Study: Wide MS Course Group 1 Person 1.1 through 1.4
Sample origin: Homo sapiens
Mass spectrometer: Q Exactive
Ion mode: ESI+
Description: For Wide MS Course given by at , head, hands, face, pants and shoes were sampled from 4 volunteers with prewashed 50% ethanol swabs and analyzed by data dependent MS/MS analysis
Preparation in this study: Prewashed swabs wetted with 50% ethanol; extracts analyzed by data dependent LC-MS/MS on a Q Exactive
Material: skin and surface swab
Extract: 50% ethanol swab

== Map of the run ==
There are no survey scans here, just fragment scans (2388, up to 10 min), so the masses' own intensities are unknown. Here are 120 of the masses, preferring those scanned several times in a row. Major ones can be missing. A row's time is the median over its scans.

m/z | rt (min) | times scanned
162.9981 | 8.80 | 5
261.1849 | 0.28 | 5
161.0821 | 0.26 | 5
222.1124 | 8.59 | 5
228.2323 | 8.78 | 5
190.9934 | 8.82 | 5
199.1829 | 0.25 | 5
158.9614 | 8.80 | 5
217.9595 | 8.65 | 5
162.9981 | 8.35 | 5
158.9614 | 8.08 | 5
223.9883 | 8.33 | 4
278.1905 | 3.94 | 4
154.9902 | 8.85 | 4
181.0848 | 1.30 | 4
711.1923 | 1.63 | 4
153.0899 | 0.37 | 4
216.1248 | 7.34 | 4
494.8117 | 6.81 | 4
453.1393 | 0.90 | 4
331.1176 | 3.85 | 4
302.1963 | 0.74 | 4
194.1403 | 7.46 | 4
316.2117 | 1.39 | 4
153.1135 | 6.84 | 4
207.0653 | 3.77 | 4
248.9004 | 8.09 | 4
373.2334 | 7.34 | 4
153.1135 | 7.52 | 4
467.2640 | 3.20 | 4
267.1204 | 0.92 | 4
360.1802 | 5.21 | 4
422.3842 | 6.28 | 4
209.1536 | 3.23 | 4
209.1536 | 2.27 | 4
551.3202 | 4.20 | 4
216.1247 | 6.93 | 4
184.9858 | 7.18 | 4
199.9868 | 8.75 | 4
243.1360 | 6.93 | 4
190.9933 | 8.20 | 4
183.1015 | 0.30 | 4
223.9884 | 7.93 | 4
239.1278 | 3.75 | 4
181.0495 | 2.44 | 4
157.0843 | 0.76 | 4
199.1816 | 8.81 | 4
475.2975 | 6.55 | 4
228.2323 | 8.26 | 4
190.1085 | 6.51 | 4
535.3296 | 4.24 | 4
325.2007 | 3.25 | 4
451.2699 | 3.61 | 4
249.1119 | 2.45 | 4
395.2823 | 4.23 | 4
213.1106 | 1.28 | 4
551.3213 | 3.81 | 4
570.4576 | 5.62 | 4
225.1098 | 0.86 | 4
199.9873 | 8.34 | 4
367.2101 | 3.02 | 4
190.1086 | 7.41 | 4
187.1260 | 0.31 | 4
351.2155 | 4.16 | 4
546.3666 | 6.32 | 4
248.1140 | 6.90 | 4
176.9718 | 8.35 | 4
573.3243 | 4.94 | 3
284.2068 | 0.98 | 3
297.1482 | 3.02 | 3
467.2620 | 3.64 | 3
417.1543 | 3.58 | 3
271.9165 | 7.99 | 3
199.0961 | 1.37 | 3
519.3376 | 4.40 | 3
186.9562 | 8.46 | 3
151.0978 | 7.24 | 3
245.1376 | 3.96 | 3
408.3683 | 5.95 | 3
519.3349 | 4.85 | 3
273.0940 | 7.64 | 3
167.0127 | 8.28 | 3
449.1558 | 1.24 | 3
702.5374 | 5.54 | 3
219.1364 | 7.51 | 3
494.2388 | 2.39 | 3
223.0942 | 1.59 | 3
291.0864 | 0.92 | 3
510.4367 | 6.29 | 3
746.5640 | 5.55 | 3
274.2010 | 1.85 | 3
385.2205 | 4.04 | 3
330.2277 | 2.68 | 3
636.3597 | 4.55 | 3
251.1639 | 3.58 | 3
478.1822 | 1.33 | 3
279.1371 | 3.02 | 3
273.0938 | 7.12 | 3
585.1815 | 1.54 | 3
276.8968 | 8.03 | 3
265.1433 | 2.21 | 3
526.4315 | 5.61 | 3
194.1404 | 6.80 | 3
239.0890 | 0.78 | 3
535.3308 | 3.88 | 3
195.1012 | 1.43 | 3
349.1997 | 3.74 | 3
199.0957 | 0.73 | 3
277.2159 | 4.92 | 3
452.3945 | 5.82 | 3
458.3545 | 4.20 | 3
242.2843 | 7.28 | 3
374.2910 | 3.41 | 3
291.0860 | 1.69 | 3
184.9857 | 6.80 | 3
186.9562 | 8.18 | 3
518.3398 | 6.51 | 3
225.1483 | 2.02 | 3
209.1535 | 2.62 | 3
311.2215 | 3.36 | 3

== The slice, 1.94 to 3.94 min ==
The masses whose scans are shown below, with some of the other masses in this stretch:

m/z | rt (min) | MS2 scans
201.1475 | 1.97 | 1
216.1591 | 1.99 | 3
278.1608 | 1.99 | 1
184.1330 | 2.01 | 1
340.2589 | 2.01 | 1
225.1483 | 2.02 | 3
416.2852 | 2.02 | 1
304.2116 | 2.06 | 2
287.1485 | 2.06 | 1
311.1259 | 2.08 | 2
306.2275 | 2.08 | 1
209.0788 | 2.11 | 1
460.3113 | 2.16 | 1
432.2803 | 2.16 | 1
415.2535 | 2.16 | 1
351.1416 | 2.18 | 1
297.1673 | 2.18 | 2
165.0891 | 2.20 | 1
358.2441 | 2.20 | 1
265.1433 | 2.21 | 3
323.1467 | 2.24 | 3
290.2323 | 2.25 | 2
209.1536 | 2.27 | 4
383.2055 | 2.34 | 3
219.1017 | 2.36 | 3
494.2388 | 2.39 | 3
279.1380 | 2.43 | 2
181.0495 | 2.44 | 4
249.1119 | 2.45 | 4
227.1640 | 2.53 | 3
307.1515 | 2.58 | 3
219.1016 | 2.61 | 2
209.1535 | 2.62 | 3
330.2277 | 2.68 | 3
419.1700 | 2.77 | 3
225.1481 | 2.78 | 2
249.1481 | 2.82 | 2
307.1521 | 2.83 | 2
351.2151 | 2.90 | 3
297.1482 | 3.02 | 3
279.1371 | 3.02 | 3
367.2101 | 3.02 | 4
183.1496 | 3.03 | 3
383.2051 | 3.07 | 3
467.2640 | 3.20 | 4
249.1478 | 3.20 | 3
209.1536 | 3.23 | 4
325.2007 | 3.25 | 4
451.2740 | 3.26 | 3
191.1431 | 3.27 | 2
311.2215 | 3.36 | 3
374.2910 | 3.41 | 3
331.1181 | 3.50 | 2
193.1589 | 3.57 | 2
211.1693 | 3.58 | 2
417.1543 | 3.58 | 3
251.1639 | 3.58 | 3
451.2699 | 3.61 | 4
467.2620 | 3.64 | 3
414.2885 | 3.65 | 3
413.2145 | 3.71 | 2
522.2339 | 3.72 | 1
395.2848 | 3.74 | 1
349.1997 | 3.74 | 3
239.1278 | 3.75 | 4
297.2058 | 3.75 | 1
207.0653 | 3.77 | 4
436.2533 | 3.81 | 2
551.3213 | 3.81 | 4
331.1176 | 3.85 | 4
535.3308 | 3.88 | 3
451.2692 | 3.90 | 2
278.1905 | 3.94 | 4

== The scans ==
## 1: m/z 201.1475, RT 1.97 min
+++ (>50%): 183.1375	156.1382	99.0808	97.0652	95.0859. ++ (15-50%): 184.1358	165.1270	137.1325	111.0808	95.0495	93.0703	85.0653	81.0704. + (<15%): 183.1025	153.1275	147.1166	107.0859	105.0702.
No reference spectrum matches. No confident formula. Neutral losses: H2O to 183.1375, 2 H2O to 165.1270, 3 H2O to 147.1166, CH2O2 + H2O to 137.1325. Small ions: 153.1275 C10H17O+, 137.1325 C10H17+, 111.0808 C7H11O+, 99.0808 C6H11O+, 97.0652 C6H9O+, 95.0859 C7H11+, 85.0653 C5H9O+, 81.0704 C6H9+.

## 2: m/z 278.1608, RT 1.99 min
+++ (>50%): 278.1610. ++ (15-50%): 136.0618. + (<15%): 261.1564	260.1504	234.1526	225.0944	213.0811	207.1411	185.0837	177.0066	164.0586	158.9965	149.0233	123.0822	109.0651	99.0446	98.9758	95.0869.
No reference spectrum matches. No confident formula. Neutral losses: H2O to 260.1504. Small ions: 136.0618 C5H6N5+, 99.0446 C5H7O2+. Commonly read as 136.0618 (protonated adenine), though other structures fit.

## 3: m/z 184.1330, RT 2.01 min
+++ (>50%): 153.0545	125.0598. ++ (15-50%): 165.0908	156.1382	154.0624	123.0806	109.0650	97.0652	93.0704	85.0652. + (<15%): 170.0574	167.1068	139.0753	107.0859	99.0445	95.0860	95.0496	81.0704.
The ion is C10H18NO2+.
Annotated peaks: 81.0704: C6H9+; 85.0652: C5H9O+; 93.0704: C7H9+; 95.0496: C6H7O+; 95.0860: C7H11+; 97.0652: C6H9O+; 99.0445: C5H7O2+; 107.0859: C8H11+; 109.0650: C7H9O+; 125.0598: C7H9O2+; 139.0753: C8H11O2+; 156.1382: C9H18NO+; 167.1068: C10H15O2+

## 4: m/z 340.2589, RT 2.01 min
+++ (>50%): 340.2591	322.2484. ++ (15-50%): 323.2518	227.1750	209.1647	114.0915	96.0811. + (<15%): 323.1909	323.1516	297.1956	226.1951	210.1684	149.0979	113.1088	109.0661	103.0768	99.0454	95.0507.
C18H34N3O3+; most likely C18H33N3O3 as [M+H]+. No structure assigned. A better scan would help confirm this.
Annotated peaks: 96.0811: C6H10N+; 114.0915: C6H12NO+; 209.1647: C12H21N2O+; 227.1750: C12H23N2O2+; 322.2484: C18H32N3O2+; 340.2591: C18H34N3O3+ precursor
Chance of each structure: O=C1CCCCCNC(=O)CCCCCNC(=O)CCCCCN1 as [M+H]+, p=0.38; 6-[6-(6-aminohexanoylamino)hexanoylamino]hexanoic acid, NCCCCCC(=O)NCCCCCC(=O)NCCCCCC(=O)O as [M+H-H2O]+, p=0.07; something else, p=0.55

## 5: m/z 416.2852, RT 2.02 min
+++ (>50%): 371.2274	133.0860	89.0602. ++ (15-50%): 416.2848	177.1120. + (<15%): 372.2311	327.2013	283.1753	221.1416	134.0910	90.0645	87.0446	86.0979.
C18H42NO9+; most likely C18H38O9 as [M+NH4]+. No structure assigned. Likely class: Organooxygen compounds.
Annotated peaks: 87.0446: C4H7O2+; 89.0602: C4H9O2+; 133.0860: C6H13O3+; 177.1120: C8H17O4+; 283.1753: C12H27O7+; 327.2013: C14H31O8+; 371.2274: C16H35O9+; 416.2848: C18H42NO9+ precursor
Chance of each structure for C18H38O9 [M+NH4]+: 3,6,9,12,15,18,21,24-octaoxahexacosan-1-ol, CCOCCOCCOCCOCCOCCOCCOCCOCCO, p=0.41; something else, p=0.59

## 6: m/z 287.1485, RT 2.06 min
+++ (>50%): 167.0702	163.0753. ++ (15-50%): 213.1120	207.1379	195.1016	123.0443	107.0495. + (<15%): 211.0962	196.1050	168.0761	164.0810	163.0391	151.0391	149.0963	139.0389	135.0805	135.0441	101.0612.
C14H23O6+; most likely C14H22O6 as [M+H]+. No structure assigned.
Annotated peaks: 107.0495: C7H7O+; 123.0443: C7H7O2+; 135.0441: C8H7O2+; 139.0389: C7H7O3+; 149.0963: C10H13O+; 151.0391: C8H7O3+; 167.0702: C9H11O3+; 195.1016: C11H15O3+; 207.1379: C13H19O2+; 211.0962: C11H15O4+; 213.1120: C11H17O4+
Chance of each structure for C14H22O6 [M+H]+: COc1cc(CCCO)cc(OC)c1OC(CO)CO, p=0.14; something else, p=0.86

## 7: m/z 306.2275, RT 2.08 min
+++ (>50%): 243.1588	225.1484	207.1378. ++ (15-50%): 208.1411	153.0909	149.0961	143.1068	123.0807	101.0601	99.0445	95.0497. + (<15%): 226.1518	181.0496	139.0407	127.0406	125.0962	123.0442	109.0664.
C15H32NO5+; most likely C15H28O5 as [M+NH4]+. No structure assigned.
Annotated peaks: 95.0497: C6H7O+; 99.0445: C5H7O2+; 101.0601: C5H9O2+; 123.0442: C7H7O2+; 143.1068: C8H15O2+; 149.0961: C10H13O+; 153.0909: C9H13O2+; 207.1378: C13H19O2+; 225.1484: C13H21O3+; 243.1588: C13H23O4+

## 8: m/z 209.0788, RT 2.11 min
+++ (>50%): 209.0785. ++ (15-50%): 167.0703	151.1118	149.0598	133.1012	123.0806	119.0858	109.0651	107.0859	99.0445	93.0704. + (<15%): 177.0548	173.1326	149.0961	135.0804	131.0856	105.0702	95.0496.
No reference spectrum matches. No confident formula. Small ions: 109.0651 C7H9O+, 107.0859 C8H11+, 99.0445 C5H7O2+, 95.0496 C6H7O+, 93.0704 C7H9+.

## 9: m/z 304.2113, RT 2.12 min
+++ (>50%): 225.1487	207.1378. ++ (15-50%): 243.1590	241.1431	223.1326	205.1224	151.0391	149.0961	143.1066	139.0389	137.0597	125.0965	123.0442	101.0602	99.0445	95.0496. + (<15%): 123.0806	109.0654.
Best ion formula, uncertain: C15H30NO5+. A better scan would help confirm this.
Annotated peaks: 95.0496: C6H7O+; 99.0445: C5H7O2+; 101.0602: C5H9O2+; 109.0654: C7H9O+; 123.0442: C7H7O2+; 137.0597: C8H9O2+; 139.0389: C7H7O3+; 143.1066: C8H15O2+; 149.0961: C10H13O+; 151.0391: C8H7O3+; 205.1224: C13H17O2+; 207.1378: C13H19O2+; 223.1326: C13H19O3+; 225.1487: C13H21O3+; 241.1431: C13H21O4+; 243.1590: C13H23O4+

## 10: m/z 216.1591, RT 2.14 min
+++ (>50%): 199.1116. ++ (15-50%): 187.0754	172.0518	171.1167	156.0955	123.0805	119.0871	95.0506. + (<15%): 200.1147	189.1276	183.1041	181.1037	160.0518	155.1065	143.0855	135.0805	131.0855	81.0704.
Best ion formula, uncertain: C11H22NO3+. A better scan would help confirm this. Much of the strong signal is not assigned to this ion.

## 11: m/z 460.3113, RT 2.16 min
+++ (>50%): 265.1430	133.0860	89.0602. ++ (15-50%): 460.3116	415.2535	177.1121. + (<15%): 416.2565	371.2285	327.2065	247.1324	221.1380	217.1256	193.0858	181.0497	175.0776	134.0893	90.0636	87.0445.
[M+NH4]+ of C20H42O10; best candidate, uncertain: PEG-10EO, CCOCCOCCOCCOCCOCCOCCOCCOCCOCCO. Likely class: Organooxygen compounds.
Annotated peaks: 87.0445: C4H7O2+; 89.0602: C4H9O2+; 133.0860: C6H13O3+; 177.1121: C8H17O4+; 181.0497: C9H9O4+; 193.0858: C11H13O3+; 221.1380: C10H21O5+; 247.1324: C15H19O3+; 371.2285: C16H35O9+; 415.2535: C18H39O10+; 460.3116: C20H46NO10+ precursor
Chance of each structure for C20H42O10 [M+NH4]+: PEG-10EO, CCOCCOCCOCCOCCOCCOCCOCCOCCOCCO, p=0.52; something else, p=0.48

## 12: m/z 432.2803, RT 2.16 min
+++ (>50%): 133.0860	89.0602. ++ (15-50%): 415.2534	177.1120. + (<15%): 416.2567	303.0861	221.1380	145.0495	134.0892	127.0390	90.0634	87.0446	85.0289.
[M+NH4]+ of C18H38O10, probably Nonaethylene glycol, OCCOCCOCCOCCOCCOCCOCCOCCOCCO. Likely class: Organooxygen compounds.
Annotated peaks: 85.0289: C4H5O2+; 87.0446: C4H7O2+; 89.0602: C4H9O2+ (piece *CCOCCO); 133.0860: C6H13O3+ (piece *CCOCCOCCO); 145.0495: C6H9O4+; 177.1120: C8H17O4+ (piece *CCOCCOCCOCCO); 415.2534: C18H39O10+
Chance of each structure for C18H38O10 [M+NH4]+: Nonaethylene glycol, OCCOCCOCCOCCOCCOCCOCCOCCOCCO, p=0.87; something else, p=0.13

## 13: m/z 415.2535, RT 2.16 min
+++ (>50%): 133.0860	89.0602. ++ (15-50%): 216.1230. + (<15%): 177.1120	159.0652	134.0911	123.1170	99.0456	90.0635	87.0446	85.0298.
Appears at about the same time as scan 12, and together they fit one molecule, C18H38O10, as [M+NH4]+ there and [M+H]+ here. [M+H]+ of C18H38O10, probably Nonaethylene glycol, OCCOCCOCCOCCOCCOCCOCCOCCOCCO.
Annotated peaks: 87.0446: C4H7O2+; 89.0602: C4H9O2+ (piece *CCOCCO); 123.1170: C9H15+; 133.0860: C6H13O3+ (piece *CCOCCOCCO); 159.0652: C7H11O4+; 177.1120: C8H17O4+ (piece *CCOCCOCCOCCO)
Chance of each structure for C18H38O10 [M+H]+: Nonaethylene glycol, OCCOCCOCCOCCOCCOCCOCCOCCOCCO, p=0.71; something else, p=0.29

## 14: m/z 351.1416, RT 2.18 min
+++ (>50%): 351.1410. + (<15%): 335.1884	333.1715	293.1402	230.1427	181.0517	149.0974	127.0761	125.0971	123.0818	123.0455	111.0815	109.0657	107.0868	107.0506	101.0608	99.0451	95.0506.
Best ion formula, uncertain: C16H24NaO7+. A better scan would help confirm this.

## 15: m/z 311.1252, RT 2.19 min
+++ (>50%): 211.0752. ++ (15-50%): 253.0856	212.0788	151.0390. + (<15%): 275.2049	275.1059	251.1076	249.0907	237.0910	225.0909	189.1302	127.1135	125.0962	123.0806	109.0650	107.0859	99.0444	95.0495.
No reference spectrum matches. No confident formula. Small ions: 109.0650 C7H9O+, 107.0859 C8H11+, 99.0444 C5H7O2+, 95.0495 C6H7O+.

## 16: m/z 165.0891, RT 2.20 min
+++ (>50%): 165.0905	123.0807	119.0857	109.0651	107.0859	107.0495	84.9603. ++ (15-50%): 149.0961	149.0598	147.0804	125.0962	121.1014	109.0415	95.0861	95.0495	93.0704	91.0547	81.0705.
The ion is C10H13O2+.
Annotated peaks: 81.0705: C6H9+; 91.0547: C7H7+; 93.0704: C7H9+; 95.0495: C6H7O+; 95.0861: C7H11+; 107.0495: C7H7O+; 107.0859: C8H11+; 109.0651: C7H9O+; 119.0857: C9H11+; 121.1014: C9H13+; 147.0804: C10H11O+; 149.0598: C9H9O2+; 165.0905: C10H13O2+ precursor

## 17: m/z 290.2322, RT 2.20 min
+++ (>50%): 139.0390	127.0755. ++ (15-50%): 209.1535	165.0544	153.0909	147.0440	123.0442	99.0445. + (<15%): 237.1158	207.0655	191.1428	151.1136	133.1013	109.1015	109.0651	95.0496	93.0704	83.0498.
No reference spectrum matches. No confident formula. Small ions: 83.0498 C5H7O+.

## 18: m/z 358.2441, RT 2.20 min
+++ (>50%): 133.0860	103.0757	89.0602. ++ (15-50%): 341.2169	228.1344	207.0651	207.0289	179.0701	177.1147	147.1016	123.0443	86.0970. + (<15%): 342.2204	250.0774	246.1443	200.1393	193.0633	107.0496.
Best ion formula, uncertain: C15H36NO8+.
Annotated peaks: 89.0602: C4H9O2+; 103.0757: C5H11O2+; 107.0496: C7H7O+; 123.0443: C7H7O2+; 133.0860: C6H13O3+; 147.1016: C7H15O3+; 177.1147: C11H15NO+•; 179.0701: C10H11O3+; 341.2169: C15H33O8+

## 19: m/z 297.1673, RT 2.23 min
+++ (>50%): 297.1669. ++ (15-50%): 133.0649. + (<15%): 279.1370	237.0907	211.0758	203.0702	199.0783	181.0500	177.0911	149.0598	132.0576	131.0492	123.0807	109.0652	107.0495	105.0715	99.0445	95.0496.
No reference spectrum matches. No confident formula. Small ions: 99.0445 C5H7O2+, 95.0496 C6H7O+.

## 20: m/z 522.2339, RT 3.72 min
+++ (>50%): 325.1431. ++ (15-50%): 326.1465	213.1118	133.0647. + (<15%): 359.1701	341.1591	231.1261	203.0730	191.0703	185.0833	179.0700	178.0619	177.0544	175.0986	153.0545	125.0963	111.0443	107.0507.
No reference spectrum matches. No confident formula. Small ions: 111.0443 C6H7O2+.

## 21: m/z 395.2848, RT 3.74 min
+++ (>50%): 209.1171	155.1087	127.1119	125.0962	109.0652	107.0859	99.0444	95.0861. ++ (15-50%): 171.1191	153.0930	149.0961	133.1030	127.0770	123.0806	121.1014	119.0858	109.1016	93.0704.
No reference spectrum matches. No confident formula. Small ions: 149.0961 C10H13O+, 127.1119 C8H15O+, 121.1014 C9H13+, 119.0858 C9H11+, 109.1016 C8H13+, 109.0652 C7H9O+, 107.0859 C8H11+, 99.0444 C5H7O2+, 95.0861 C7H11+, 93.0704 C7H9+.

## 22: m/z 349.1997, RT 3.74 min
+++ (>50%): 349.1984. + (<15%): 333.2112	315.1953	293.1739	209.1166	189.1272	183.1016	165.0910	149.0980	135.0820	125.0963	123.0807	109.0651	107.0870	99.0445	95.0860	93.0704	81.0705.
Best ion formula, uncertain: C18H30NaO5+. Another ion of the same compound would help confirm this.
Annotated peaks: 81.0705: C6H9+; 93.0704: C7H9+; 95.0860: C7H11+; 99.0445: C5H7O2+; 109.0651: C7H9O+; 165.0910: C10H13O2+; 183.1016: C10H15O3+; 189.1272: C13H17O+; 209.1166: C12H17O3+; 349.1984: C18H30NaO5+ precursor

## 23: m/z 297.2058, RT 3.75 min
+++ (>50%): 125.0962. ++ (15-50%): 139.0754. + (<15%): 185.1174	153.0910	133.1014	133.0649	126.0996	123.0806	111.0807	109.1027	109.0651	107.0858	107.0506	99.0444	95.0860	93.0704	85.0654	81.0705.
Best ion formula, uncertain: C17H29O4+.
Annotated peaks: 81.0705: C6H9+; 85.0654: C5H9O+; 93.0704: C7H9+; 95.0860: C7H11+; 99.0444: C5H7O2+; 107.0858: C8H11+; 109.0651: C7H9O+; 111.0807: C7H11O+; 133.0649: C9H9O+; 133.1014: C10H13+; 139.0754: C8H11O2+; 153.0910: C9H13O2+; 185.1174: C10H17O3+

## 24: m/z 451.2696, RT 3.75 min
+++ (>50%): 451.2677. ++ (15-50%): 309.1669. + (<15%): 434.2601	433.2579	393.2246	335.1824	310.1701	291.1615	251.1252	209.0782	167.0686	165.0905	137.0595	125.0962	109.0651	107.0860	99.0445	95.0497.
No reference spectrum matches. No confident formula. Small ions: 109.0651 C7H9O+, 107.0860 C8H11+, 99.0445 C5H7O2+, 95.0497 C6H7O+.

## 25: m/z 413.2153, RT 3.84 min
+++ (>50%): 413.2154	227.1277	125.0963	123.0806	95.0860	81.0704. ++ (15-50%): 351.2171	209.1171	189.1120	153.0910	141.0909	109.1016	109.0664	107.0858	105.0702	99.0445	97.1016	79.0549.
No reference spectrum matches. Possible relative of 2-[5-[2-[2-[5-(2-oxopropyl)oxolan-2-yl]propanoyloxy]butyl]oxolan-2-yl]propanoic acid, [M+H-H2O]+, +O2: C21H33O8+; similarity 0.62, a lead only. Tentative formulas, best first: C21H33O8+, score 0.32. Small ions: 109.1016 C8H13+, 107.0858 C8H11+, 105.0702 C8H9+, 99.0445 C5H7O2+, 97.1016 C7H13+, 95.0860 C7H11+, 81.0704 C6H9+, 79.0549 C6H7+.

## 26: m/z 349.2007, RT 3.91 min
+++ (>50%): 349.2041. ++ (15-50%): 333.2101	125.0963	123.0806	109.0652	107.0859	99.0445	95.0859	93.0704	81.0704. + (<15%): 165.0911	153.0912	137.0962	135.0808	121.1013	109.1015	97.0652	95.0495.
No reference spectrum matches. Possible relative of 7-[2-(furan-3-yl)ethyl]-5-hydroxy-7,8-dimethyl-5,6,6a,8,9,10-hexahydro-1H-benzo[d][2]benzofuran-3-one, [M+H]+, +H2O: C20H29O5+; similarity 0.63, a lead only. Tentative formulas, best first: C20H29O5+, score 0.79. Under C20H29O5+: assigned product ions: 165.0911 C10H13O2+, 153.0912 C9H13O2+, 137.0962 C9H13O+, 121.1013 C9H13+, 109.1015 C8H13+, 109.0652 C7H9O+, 107.0859 C8H11+, 99.0445 C5H7O2+, 97.0652 C6H9O+, 95.0859 C7H11+, 95.0495 C6H7O+, 93.0704 C7H9+, 81.0704 C6H9+.

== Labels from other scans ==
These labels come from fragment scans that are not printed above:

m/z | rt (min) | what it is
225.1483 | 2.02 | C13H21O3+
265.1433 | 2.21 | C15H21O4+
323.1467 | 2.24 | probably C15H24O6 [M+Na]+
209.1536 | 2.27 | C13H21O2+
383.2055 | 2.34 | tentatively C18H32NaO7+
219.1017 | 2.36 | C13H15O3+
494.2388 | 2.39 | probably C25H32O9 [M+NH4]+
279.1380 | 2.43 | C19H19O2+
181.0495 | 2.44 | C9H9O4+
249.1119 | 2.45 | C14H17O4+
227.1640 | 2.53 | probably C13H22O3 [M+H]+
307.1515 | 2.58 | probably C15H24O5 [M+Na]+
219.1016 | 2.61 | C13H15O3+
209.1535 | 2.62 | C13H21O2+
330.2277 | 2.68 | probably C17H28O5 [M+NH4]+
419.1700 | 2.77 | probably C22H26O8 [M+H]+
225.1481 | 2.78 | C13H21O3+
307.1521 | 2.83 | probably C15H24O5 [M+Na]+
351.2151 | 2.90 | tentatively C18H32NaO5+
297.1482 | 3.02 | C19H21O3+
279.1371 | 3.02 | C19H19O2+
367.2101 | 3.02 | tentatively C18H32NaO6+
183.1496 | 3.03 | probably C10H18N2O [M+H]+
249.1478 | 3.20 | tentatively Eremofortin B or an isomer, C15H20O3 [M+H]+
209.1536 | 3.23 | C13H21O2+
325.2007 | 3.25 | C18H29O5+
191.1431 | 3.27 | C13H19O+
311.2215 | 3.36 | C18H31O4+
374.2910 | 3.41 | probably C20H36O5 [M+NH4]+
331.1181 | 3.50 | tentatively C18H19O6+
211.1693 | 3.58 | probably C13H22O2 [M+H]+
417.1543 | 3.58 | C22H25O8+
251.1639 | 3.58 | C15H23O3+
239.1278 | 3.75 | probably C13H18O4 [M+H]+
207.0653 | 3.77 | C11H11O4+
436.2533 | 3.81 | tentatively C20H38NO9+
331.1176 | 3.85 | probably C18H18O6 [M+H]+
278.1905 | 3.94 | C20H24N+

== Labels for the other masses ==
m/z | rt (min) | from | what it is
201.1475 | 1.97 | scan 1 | not assigned
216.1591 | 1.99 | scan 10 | tentatively C11H22NO3+ (the spectrum may be mixed)
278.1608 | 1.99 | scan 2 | not assigned
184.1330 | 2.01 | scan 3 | C10H18NO2+
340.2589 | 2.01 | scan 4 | probably C18H33N3O3 [M+H]+
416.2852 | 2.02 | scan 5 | probably C18H38O9 [M+NH4]+, in a PEG-type series, so probably a contaminant
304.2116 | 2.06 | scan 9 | tentatively C15H30NO5+
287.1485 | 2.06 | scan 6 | probably C14H22O6 [M+H]+
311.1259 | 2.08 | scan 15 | not assigned
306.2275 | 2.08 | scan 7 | probably C15H28O5 [M+NH4]+
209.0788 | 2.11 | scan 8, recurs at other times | not assigned (perhaps background, or a peak's tail)
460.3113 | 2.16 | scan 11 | tentatively PEG-10EO, C20H42O10 [M+NH4]+, usually a lab contaminant
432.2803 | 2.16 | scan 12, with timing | probably [M+NH4]+ of the molecule that gives 415.2535 (likely Nonaethylene glycol), usually a lab contaminant
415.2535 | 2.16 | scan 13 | likely Nonaethylene glycol, C18H38O10 [M+H]+, usually a lab contaminant
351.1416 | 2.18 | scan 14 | tentatively C16H24NaO7+
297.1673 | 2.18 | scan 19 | not assigned
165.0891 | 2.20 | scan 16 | C10H13O2+
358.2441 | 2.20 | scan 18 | tentatively C15H36NO8+
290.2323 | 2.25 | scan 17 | not assigned
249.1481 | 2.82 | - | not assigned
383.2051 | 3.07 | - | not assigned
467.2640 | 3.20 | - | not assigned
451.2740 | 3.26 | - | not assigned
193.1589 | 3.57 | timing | probably [M+H-H2O]+ of the molecule that gives 211.1693 (C13H22O2)
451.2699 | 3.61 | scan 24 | not assigned
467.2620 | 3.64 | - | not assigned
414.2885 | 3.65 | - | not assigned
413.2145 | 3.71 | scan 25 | not assigned
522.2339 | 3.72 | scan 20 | not assigned
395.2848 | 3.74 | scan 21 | not assigned
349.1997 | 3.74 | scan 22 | tentatively C18H30NaO5+
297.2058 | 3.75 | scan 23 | tentatively C17H29O4+
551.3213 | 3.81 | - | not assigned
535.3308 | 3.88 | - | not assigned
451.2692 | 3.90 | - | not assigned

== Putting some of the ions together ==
- At 2.16 min, 2 masses probably come from one molecule, likely Nonaethylene glycol (C18H38O10), usually a lab contaminant: 415.2535 [M+H]+ and 432.2803 [M+NH4]+.
- At 3.58 min, 2 masses probably come from one molecule, C13H22O2: 211.1693 [M+H]+ and 193.1589 [M+H-H2O]+.